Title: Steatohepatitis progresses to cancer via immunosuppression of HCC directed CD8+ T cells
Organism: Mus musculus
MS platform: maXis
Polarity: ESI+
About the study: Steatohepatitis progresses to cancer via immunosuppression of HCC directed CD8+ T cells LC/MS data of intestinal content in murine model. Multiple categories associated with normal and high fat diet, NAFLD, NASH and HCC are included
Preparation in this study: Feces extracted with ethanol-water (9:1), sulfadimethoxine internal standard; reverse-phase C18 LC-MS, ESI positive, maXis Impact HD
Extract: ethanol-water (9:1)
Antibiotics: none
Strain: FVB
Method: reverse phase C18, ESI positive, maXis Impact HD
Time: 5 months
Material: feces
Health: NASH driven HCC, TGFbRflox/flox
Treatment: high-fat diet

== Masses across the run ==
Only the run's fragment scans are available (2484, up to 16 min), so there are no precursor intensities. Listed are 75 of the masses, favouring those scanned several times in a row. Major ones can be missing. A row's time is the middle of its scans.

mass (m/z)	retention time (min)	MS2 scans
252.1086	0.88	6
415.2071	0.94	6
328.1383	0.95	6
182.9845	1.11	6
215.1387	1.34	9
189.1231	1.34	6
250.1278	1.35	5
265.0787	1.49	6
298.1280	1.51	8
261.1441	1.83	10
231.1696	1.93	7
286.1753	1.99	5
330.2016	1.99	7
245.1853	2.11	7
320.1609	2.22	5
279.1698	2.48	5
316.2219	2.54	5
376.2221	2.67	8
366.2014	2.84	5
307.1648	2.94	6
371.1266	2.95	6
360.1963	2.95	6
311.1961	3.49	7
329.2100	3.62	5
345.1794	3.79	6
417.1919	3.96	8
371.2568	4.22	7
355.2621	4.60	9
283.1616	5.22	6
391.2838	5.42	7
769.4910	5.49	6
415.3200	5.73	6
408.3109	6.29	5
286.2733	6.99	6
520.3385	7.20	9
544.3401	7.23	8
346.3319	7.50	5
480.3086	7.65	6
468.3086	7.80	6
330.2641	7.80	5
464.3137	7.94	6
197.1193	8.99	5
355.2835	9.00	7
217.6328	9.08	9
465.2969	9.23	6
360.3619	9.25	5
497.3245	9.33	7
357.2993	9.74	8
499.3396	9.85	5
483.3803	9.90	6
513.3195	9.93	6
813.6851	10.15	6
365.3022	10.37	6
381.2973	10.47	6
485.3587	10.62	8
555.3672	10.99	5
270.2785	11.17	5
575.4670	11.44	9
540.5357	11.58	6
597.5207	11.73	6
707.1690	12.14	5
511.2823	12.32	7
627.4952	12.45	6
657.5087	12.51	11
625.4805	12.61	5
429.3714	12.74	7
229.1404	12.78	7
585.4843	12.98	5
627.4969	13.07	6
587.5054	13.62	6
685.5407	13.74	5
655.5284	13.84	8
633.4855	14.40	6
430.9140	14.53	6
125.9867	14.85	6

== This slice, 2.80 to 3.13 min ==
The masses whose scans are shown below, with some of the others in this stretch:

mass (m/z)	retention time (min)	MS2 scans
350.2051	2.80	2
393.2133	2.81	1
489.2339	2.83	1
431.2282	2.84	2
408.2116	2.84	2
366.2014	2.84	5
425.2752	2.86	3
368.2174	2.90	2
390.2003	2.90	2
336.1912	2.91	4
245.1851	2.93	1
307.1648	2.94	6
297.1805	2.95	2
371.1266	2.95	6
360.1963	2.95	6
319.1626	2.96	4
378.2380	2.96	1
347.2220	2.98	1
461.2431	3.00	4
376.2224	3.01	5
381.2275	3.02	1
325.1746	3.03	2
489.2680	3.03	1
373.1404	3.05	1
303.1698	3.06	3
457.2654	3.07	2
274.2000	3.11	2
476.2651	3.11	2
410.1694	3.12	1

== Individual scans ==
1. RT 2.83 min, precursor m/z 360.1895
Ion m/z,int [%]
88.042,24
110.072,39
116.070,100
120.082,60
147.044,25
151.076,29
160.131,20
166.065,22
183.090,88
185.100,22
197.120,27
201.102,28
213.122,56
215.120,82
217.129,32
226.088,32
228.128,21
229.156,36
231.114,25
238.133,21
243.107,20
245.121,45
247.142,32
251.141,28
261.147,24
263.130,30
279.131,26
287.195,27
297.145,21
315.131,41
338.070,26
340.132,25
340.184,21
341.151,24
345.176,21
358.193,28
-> Precursor loses HF to 340.184. By mass alone: 151.076 C9H11O2+, 116.070 C5H10NO2+.

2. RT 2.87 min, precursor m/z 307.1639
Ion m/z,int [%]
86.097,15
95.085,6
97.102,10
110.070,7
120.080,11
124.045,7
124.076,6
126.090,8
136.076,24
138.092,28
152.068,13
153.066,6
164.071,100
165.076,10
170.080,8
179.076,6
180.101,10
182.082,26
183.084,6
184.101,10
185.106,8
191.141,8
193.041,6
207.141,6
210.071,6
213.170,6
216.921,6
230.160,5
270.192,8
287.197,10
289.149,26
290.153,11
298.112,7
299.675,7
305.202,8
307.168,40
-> Best ion formula, uncertain: C16H23N2O4+. Estimated probability 0.62.
Peak formulas, by exact mass: 86.097 = C5H12N+; 95.085 = C7H11+; 120.080 = C8H10N+ (loss of C8H13NO4); 124.076 = C7H10NO+ (loss of C9H13NO3); 136.076 = C8H10NO+ (loss of C8H13NO3); 138.092 = C8H12NO+ (loss of C8H11NO3); 153.066 = C7H9N2O2+ (loss of C9H14O2); 164.071 = C9H10NO2+ (loss of C7H13NO2); 180.101 = C10H14NO2+ (loss of C6H9NO2); 182.082 = C9H12NO3+ (loss of C7H11NO); 185.106 = C12H13N2+ (loss of C4H10O4); 307.168 = C16H23N2O4+ precursor

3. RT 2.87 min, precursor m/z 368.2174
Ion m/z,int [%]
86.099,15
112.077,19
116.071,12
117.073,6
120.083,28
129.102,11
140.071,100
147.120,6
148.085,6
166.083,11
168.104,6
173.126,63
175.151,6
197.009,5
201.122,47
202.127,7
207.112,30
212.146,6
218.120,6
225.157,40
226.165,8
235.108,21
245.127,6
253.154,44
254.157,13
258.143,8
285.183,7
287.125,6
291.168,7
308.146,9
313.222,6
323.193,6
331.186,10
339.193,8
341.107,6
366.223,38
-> Best ion formula, uncertain: C18H30N3O5+. A better scan would help confirm this.

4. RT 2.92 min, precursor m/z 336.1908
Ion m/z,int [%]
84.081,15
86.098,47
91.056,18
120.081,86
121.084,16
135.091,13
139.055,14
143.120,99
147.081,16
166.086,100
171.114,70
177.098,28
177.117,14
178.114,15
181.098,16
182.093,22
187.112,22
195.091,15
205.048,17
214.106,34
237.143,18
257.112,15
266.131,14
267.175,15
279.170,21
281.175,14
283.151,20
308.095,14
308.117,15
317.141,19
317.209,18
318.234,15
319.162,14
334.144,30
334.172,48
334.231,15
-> Likely formula C17H25N3O4 ([M+H]+, ion C17H26N3O4+).

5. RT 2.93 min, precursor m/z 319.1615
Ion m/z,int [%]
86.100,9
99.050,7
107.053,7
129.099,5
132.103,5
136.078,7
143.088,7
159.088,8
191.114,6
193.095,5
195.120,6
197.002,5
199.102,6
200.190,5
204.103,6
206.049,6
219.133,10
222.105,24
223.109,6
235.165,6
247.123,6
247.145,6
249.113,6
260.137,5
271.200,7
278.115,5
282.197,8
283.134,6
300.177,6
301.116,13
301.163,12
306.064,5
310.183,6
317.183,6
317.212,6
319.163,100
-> Best ion formula, uncertain: C15H24N2NaO4+. A better scan would help confirm this.

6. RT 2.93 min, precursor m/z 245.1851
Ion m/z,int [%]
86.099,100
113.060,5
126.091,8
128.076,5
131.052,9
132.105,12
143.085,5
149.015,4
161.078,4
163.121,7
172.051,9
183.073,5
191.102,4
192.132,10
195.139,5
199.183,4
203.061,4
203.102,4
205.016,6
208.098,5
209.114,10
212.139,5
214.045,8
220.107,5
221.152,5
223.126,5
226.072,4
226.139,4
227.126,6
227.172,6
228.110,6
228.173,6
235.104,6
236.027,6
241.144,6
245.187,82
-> The ion is C12H25N2O3+. Some main peaks are unassigned, so the spectrum may be mixed.

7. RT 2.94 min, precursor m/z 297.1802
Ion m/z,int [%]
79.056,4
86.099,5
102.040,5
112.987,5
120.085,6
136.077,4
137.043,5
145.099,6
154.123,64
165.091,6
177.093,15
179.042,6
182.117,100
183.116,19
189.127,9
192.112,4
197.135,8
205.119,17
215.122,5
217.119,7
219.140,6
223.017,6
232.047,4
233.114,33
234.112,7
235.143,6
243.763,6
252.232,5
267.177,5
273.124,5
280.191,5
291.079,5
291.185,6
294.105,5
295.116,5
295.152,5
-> Best ion formula, uncertain: C15H25N2O4+. Estimated probability 0.70.
Peak formulas, by exact mass: 112.987 = C4HO4+ (loss of C11H24N2); 154.123 = C9H16NO+ (loss of C6H9NO3); 165.091 = C10H13O2+ (loss of C5H12N2O2); 182.117 = C10H16NO2+ (loss of C5H9NO2); 183.116 = C14H15+; 189.127 = C13H17O+ (loss of C2H8N2O3); 205.119 = C8H17N2O4+ (loss of C7H8); 217.119 = C9H17N2O4+ (loss of C6H8); 234.112 = C13H16NO3+

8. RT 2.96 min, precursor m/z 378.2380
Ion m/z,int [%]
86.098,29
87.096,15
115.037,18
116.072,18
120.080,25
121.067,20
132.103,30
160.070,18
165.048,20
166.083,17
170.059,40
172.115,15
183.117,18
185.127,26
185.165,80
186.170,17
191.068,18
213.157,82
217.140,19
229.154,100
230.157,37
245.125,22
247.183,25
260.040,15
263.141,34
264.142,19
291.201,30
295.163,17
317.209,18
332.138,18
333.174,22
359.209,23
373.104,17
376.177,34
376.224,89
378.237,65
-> Likely formula C20H31N3O4 ([M+H]+, ion C20H32N3O4+).

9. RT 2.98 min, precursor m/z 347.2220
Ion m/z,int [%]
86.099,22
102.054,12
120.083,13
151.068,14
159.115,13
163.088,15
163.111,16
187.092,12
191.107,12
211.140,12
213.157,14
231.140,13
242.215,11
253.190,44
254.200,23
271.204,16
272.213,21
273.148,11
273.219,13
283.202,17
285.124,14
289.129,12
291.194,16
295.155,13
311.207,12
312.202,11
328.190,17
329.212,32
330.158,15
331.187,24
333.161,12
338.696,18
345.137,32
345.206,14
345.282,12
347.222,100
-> Precursor loses H2O to 329.212.

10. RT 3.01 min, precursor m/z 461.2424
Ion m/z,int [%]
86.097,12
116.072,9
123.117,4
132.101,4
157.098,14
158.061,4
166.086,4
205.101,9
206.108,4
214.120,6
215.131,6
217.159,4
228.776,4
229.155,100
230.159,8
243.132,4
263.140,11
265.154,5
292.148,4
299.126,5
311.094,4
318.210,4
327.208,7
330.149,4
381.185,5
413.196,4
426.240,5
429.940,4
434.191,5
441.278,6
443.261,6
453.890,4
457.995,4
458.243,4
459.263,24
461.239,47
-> Best ion formula, uncertain: C28H33N2O4+. Estimated probability 0.57.
Peak formulas, by exact mass: 123.117 = C9H15+; 157.098 = C7H13N2O2+; 166.086 = C9H12NO2+; 205.101 = C16H13+; 217.159 = C15H21O+; 229.155 = C11H21N2O3+; 265.154 = C14H21N2O3+ (loss of C14H12O); 330.149 = C22H20NO2+ (loss of C6H13NO2); 381.185 = C27H25O2+; 461.239 = C28H33N2O4+ precursor

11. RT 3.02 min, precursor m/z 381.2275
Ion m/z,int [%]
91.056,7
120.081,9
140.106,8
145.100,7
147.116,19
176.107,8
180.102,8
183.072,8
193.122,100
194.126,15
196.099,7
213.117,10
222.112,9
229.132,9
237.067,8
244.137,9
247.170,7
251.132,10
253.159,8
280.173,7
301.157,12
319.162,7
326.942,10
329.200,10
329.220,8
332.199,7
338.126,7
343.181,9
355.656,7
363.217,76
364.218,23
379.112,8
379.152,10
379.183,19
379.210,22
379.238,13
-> Tentative formulas, best first: C21H33O6+, score 0.35; C22H29N4O2+, score 0.21. Precursor loses H2O to 363.217. By mass alone: 120.081 C8H10N+.

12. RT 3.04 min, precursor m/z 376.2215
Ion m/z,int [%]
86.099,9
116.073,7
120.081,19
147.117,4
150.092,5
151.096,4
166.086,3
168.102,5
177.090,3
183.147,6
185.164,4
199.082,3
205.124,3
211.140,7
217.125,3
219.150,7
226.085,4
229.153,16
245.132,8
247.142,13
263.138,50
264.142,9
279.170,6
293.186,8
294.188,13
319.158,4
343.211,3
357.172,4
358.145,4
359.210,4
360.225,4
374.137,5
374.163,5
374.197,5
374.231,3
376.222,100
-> Best ion formula, uncertain: C20H30N3O4+. Estimated probability 0.58.
Candidates for C20H29N3O4 [M+H]+, with the chance of each: Phe-Pro-Ile, CCC(C)C(NC(=O)C1CCCN1C(=O)C(N)Cc1ccccc1)C(=O)O, p=0.14; Ile-Pro-Phe, CCC(C)C(N)C(=O)N1CCCC1C(=O)NC(Cc1ccccc1)C(=O)O, p=0.09; Ile-Phe-Pro, CCC(C)C(N)C(=O)NC(Cc1ccccc1)C(=O)N1CCCC1C(=O)O, p=0.09; Leu-Pro-Phe, CC(C)CC(N)C(=O)N1CCCC1C(=O)NC(Cc1ccccc1)C(=O)O, p=0.09; something else, p=0.59
Peak formulas, by exact mass: 120.081 = C8H10N+; 147.117 = C11H15+; 150.092 = C9H12NO+; 151.096 = C6H15O4+; 166.086 = C9H12NO2+; 168.102 = C9H14NO2+; 185.164 = C10H21N2O+ (loss of C10H9NO3); 219.150 = C13H19N2O+ (loss of C7H11NO3); 245.132 = C19H17+; 263.138 = C14H19N2O3+ (loss of C6H11NO); 279.170 = C15H23N2O3+ (loss of C5H7NO); 293.186 = C16H25N2O3+ (loss of C4H5NO); 376.222 = C20H30N3O4+ precursor

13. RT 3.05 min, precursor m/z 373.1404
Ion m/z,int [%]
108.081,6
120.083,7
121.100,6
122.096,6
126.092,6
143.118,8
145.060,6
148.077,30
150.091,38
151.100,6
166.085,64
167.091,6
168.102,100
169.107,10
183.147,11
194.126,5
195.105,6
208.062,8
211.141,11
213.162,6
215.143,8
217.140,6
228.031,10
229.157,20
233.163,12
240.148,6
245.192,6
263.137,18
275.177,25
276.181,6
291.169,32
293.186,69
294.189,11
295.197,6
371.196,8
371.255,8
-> By mass alone: 145.060 C5H9N2O3+, 126.092 C7H12NO+, 122.096 C8H12N+, 108.081 C7H10N+.

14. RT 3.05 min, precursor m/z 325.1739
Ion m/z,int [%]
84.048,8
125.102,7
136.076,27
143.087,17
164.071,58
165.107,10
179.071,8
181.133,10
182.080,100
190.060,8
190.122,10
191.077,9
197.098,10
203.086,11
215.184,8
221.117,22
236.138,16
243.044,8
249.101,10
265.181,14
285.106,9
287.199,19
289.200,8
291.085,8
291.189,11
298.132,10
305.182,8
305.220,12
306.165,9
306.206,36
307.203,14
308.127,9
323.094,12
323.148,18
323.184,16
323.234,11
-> Best ion formula, uncertain: C16H25N2O5+. This ion alone may not settle the call.

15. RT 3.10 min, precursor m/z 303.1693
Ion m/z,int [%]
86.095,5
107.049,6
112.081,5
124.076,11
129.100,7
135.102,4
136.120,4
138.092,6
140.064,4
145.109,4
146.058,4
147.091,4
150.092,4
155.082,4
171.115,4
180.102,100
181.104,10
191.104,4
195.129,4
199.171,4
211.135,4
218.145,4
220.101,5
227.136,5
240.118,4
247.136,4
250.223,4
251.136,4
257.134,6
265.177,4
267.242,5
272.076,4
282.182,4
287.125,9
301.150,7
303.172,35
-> Likely formula C17H22N2O3 ([M+H]+, ion C17H23N2O3+). Estimated probability 0.83.
Peak formulas, by exact mass: 107.049 = C7H7O+ (loss of C10H16N2O2); 124.076 = C7H10NO+ (loss of C10H13NO2); 138.092 = C8H12NO+ (loss of C9H11NO2); 155.082 = C7H11N2O2+ (loss of C10H12O); 180.102 = C10H14NO2+ (loss of C7H9NO); 303.172 = C17H23N2O3+ precursor

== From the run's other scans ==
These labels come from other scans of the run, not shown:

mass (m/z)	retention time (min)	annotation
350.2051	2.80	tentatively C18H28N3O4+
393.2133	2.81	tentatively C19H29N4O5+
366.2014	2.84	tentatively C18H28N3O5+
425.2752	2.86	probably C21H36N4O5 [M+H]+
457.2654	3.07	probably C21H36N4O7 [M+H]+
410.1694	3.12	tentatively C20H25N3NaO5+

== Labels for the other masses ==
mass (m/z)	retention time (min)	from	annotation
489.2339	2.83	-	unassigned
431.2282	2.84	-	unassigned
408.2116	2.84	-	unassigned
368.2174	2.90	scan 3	tentatively C18H30N3O5+
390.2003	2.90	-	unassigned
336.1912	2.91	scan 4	probably C17H25N3O4 [M+H]+
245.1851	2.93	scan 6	probably C12H25N2O3+ (the spectrum may be mixed)
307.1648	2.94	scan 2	tentatively C16H23N2O4+
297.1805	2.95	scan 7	tentatively C15H25N2O4+
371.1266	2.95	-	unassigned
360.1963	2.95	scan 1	unassigned
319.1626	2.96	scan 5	tentatively C15H24N2NaO4+
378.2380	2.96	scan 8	probably C20H31N3O4 [M+H]+
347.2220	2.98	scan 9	unassigned
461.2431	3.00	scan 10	tentatively C28H33N2O4+
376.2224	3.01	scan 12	tentatively C20H30N3O4+
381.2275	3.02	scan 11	unassigned
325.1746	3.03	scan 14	tentatively C16H25N2O5+
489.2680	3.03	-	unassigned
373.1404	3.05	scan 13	unassigned
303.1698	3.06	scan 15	probably C17H22N2O3 [M+H]+
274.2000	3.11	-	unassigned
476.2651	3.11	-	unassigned